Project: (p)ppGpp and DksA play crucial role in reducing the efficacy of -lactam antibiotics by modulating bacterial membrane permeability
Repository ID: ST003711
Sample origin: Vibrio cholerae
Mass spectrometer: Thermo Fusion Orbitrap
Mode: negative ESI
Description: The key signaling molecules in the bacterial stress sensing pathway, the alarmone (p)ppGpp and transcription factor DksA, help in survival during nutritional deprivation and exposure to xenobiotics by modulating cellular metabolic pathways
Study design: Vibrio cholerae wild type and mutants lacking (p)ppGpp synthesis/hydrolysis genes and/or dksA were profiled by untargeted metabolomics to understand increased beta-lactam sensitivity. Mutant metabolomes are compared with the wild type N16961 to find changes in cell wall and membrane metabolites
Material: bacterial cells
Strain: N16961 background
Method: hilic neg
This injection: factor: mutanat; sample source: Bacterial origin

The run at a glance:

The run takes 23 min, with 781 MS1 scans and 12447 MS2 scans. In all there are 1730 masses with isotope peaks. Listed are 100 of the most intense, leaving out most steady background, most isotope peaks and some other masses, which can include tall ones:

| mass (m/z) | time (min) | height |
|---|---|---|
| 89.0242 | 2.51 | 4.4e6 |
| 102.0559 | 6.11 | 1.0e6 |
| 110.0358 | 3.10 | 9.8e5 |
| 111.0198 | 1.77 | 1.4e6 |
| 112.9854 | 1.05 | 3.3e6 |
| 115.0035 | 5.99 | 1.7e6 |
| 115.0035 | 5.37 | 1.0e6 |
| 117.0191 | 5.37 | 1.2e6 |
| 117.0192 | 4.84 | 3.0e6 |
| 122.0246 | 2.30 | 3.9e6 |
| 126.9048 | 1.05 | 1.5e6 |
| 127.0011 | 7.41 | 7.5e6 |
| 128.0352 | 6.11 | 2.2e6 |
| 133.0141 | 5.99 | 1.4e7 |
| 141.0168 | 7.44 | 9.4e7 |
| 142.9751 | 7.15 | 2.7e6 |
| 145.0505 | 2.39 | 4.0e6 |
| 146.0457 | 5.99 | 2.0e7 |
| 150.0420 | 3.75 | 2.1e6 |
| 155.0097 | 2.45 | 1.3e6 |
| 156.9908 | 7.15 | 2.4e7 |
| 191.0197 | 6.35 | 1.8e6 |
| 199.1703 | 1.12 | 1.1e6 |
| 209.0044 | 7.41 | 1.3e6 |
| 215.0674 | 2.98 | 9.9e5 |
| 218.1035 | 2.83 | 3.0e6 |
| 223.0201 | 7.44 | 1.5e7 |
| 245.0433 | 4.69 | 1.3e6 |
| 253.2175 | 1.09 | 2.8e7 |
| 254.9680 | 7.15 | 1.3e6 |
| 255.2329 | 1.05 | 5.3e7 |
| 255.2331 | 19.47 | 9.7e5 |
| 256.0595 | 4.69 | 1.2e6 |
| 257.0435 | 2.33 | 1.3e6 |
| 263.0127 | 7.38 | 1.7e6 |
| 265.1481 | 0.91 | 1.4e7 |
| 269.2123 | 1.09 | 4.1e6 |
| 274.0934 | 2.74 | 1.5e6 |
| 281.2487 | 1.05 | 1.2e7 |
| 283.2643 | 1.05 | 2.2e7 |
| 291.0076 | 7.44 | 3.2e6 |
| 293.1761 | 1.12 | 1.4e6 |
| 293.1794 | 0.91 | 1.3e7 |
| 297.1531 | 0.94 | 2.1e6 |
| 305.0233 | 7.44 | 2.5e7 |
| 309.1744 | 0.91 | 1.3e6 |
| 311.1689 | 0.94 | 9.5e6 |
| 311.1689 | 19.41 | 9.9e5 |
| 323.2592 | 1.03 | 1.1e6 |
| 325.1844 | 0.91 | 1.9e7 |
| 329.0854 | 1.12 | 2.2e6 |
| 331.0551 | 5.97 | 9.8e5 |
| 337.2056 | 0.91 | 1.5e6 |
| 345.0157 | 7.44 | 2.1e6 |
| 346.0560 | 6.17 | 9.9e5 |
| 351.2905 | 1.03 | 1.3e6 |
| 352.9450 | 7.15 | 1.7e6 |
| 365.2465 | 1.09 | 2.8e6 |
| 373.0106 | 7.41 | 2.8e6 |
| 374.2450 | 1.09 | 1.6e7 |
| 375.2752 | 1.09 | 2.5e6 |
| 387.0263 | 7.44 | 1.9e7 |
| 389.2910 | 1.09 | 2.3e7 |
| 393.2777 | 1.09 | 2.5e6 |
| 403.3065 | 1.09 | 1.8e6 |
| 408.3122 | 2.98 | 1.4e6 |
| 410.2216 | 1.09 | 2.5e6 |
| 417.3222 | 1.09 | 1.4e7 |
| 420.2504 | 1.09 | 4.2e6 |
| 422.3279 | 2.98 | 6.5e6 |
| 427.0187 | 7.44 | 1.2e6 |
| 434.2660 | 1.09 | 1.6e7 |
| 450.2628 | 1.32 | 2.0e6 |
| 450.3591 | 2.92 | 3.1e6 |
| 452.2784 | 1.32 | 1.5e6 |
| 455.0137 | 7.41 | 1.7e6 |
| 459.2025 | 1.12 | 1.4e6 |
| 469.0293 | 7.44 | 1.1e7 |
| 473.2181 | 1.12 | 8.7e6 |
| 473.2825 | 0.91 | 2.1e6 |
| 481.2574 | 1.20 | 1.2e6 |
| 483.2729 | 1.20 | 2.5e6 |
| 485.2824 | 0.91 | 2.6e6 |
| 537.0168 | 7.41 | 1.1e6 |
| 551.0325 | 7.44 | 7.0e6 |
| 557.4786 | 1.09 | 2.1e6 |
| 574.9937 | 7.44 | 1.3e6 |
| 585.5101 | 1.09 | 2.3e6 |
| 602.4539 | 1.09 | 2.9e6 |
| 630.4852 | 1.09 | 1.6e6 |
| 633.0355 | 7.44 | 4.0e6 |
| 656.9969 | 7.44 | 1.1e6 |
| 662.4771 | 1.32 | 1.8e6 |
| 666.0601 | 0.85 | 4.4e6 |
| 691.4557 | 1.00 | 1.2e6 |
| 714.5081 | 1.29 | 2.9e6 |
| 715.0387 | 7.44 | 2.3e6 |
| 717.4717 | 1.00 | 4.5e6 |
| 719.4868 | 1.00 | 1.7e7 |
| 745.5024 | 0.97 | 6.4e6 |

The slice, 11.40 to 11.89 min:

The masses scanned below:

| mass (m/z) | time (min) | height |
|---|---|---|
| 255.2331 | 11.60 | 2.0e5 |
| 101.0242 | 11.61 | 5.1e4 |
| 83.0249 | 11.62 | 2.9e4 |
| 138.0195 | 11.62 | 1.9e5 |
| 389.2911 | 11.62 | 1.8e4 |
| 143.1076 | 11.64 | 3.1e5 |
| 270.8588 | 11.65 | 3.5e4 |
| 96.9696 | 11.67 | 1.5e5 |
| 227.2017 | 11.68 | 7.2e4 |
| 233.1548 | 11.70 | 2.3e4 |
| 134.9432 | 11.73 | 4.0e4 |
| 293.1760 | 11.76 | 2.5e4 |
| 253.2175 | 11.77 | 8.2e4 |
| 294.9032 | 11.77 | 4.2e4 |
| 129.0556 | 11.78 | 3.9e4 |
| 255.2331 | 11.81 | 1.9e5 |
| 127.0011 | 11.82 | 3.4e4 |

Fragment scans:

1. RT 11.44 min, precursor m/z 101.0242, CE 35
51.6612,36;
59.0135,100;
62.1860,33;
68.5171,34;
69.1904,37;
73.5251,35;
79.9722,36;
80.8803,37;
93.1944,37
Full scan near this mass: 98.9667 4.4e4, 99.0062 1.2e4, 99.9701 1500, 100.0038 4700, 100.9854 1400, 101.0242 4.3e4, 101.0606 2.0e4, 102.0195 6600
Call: Ion formula C4H5O3-; adduct and structure open. A better scan would help confirm this. Some main peaks are unassigned, so the spectrum may be mixed.

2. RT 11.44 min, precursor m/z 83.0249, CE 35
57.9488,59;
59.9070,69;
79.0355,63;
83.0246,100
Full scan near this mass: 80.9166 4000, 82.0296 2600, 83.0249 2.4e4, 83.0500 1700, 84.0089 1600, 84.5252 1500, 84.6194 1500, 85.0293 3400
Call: Ion formula C3H3N2O-; adduct and structure open. A better scan would help confirm this. Some main peaks are unassigned, so the spectrum may be mixed.

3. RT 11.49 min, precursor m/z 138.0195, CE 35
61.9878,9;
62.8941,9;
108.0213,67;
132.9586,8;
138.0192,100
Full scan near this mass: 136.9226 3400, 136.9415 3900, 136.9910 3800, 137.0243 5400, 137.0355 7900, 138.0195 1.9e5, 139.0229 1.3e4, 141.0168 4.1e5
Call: Ion formula C6H4NO3-; adduct and structure open.

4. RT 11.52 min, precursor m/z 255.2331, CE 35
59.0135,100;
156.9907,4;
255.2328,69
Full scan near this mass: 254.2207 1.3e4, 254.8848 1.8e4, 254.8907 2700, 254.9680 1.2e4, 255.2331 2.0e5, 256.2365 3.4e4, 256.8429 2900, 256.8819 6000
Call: Likely formula C16H32O2 ([M-H]-, ion C16H31O2-). Estimated probability 0.94.

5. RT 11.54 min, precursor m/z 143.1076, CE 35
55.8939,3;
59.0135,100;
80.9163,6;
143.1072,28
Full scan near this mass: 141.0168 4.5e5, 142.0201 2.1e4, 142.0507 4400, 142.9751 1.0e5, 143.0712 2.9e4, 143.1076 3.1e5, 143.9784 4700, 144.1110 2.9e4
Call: Likely formula C8H16O2 ([M-H]-, ion C8H15O2-). Estimated probability 0.78.
Ranked candidates for C8H16O2 [M-H]-: Hexyl acetate, CCCCCCOC(C)=O, p=0.25 | other, p=0.75

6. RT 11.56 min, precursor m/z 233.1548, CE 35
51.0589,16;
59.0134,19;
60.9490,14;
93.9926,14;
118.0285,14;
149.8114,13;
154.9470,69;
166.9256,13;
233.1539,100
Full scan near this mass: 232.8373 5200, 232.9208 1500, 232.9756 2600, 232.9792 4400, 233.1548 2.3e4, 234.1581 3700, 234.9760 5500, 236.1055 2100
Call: Tentative composition C15H21O2-. A better scan would help confirm this. Some main peaks are unassigned, so the spectrum may be mixed.

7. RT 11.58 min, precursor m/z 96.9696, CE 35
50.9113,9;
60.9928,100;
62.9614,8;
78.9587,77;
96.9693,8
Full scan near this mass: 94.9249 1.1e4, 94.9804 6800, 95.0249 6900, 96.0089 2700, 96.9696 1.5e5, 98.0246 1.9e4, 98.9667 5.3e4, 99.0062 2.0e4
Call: Likely formula CH3ClO3 ([M-H]-, ion CH2ClO3-). A better scan would help confirm this. Estimated probability 0.73.
Ranked candidates: chloromethanetriol, OC(O)(O)Cl as [M-H]-, p=0.32 | Carbonic acid, O=C(O)O as [M+Cl]-, p=0.04 | other, p=0.64

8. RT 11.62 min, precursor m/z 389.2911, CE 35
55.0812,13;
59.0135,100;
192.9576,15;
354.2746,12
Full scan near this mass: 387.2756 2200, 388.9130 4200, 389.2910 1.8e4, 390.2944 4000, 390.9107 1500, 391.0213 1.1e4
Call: Ion formula C21H41O6-; adduct and structure open. Estimated probability 0.95.

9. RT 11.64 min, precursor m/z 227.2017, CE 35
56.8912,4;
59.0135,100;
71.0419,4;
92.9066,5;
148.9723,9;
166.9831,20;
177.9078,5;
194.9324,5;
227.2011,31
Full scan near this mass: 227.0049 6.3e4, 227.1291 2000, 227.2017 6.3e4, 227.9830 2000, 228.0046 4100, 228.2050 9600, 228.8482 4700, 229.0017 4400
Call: Likely formula C14H28O2 ([M-H]-, ion C14H27O2-). Estimated probability 0.93. Class: Fatty Acyls.
Ranked candidates for C14H28O2 [M-H]-: Dodecyl acetate, CCCCCCCCCCCCOC(C)=O, p=0.11 | Myristic acid, CCCCCCCCCCCCCC(=O)O, p=0.10 | other, p=0.79

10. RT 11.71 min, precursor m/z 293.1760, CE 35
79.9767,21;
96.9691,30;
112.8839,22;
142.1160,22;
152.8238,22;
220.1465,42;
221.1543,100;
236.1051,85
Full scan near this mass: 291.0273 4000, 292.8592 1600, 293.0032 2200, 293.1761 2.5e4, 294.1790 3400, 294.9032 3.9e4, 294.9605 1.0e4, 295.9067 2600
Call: Ion formula C17H25O4-; adduct and structure open. Estimated probability 1.00.

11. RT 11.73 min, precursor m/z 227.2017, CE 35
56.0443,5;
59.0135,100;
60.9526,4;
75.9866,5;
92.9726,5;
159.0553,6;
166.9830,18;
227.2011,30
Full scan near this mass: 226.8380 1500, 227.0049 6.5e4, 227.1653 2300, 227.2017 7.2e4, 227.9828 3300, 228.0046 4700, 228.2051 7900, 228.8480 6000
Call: Likely formula C14H28O2 ([M-H]-, ion C14H27O2-). Estimated probability 0.95.
Ranked candidates for C14H28O2 [M-H]-: Dodecyl acetate, CCCCCCCCCCCCOC(C)=O, p=0.15 | other, p=0.85

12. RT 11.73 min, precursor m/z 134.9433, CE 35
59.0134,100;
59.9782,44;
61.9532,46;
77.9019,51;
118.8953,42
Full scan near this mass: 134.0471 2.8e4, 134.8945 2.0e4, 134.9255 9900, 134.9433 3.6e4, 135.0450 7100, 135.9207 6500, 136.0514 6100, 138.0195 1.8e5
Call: Likely inorganic or metal-containing ion. Estimated probability 0.65. The spectrum may be mixed.

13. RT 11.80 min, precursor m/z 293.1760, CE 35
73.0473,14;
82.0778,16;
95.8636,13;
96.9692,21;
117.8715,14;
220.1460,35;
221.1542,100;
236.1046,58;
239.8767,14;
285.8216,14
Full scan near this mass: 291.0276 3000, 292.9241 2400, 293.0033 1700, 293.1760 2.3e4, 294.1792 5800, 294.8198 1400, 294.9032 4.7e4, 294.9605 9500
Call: Ion formula C17H25O4-; adduct and structure open. Estimated probability 1.00.

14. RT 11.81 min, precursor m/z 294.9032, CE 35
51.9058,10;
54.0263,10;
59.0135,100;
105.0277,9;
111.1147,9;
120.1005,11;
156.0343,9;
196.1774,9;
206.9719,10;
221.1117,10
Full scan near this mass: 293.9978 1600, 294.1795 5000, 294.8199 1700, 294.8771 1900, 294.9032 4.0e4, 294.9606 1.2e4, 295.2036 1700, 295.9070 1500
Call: Probably not a sample metabolite as such: salt cluster ion, C4H6O8ClK2-. A better scan would help confirm this. Estimated probability 0.94.

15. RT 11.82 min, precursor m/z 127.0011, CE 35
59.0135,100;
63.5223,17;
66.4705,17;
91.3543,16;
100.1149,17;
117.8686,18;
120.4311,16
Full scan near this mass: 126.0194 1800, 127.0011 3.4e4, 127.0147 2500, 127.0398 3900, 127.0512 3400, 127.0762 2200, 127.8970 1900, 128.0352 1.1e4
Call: Tentative composition C3H4NaO4-. This ion alone may not settle the call. Some main peaks are unassigned, so the spectrum may be mixed.

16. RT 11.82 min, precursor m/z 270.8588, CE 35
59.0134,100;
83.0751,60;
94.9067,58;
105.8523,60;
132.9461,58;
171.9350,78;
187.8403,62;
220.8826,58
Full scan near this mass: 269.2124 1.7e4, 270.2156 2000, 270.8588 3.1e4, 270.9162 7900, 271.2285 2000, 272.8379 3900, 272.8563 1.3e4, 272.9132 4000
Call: Likely inorganic or metal-containing ion. Estimated probability 0.65.

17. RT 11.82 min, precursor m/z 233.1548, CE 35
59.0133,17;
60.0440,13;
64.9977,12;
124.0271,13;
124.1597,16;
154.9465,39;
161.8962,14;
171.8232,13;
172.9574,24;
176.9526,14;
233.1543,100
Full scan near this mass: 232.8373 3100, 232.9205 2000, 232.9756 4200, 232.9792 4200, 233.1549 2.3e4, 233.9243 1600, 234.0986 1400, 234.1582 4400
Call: Tentative composition C15H21O2-. A better scan would help confirm this. Some main peaks are unassigned, so the spectrum may be mixed.

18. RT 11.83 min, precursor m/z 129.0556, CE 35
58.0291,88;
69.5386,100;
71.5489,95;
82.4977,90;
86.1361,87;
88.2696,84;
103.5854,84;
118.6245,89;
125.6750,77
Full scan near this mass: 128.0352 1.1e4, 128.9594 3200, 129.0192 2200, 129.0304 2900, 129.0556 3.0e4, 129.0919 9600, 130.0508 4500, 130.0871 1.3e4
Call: Tentative composition C6H9O3-. A better scan would help confirm this. Some main peaks are unassigned, so the spectrum may be mixed.

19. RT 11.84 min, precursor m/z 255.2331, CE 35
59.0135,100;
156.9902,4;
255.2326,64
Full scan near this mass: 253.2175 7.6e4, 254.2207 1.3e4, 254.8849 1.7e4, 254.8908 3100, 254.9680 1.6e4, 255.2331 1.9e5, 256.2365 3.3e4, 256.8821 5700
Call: Likely formula C16H32O2 ([M-H]-, ion C16H31O2-). Estimated probability 0.95.
Ranked candidates for C16H32O2 [M-H]-: Tetradecyl acetate, CCCCCCCCCCCCCCOC(C)=O, p=0.12 | other, p=0.88

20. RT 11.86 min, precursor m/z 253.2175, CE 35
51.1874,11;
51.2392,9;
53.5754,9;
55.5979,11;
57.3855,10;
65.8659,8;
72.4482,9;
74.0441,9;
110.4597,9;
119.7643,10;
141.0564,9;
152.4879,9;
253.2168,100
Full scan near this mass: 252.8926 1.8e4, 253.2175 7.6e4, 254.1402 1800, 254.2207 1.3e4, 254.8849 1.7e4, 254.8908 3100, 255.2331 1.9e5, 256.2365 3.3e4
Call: Tentative composition C16H29O2-. A better scan would help confirm this.

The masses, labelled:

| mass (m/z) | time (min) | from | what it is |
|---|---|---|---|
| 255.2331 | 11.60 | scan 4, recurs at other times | probably C16H32O2 [M-H]- (perhaps background, or a peak's tail) |
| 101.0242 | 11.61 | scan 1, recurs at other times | probably C4H5O3- (the spectrum may be mixed) (perhaps background, or a peak's tail) |
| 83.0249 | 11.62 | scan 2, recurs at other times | probably C3H3N2O- (the spectrum may be mixed) (perhaps background, or a peak's tail) |
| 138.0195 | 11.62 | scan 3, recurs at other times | probably C6H4NO3- (perhaps background, or a peak's tail) |
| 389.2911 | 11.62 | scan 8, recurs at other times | C21H41O6- (perhaps background, or a peak's tail) |
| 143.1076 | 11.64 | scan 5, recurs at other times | probably C8H16O2 [M-H]- (perhaps background, or a peak's tail) |
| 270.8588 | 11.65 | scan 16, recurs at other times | probably an inorganic or metal-containing ion (perhaps background, or a peak's tail) |
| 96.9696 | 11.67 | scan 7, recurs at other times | probably CH3ClO3 [M-H]- (perhaps background, or a peak's tail) |
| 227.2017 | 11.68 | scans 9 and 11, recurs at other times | probably C14H28O2 [M-H]- (perhaps background, or a peak's tail) |
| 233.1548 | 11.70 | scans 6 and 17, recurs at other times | tentatively C15H21O2- (the spectrum may be mixed) (perhaps background, or a peak's tail) |
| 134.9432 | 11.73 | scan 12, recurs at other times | probably an inorganic or metal-containing ion (perhaps background, or a peak's tail) |
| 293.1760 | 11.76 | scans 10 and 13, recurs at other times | C17H25O4- (perhaps background, or a peak's tail) |
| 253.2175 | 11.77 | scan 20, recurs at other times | tentatively C16H29O2- (perhaps background, or a peak's tail) |
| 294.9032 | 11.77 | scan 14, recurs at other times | probably a salt cluster ion (perhaps background, or a peak's tail) |
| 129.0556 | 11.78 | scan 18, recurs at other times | tentatively C6H9O3- (the spectrum may be mixed) (perhaps background, or a peak's tail) |
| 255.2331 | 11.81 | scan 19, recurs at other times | probably C16H32O2 [M-H]- (perhaps background, or a peak's tail) |
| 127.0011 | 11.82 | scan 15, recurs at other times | tentatively C3H4NaO4- (the spectrum may be mixed) (perhaps background, or a peak's tail) |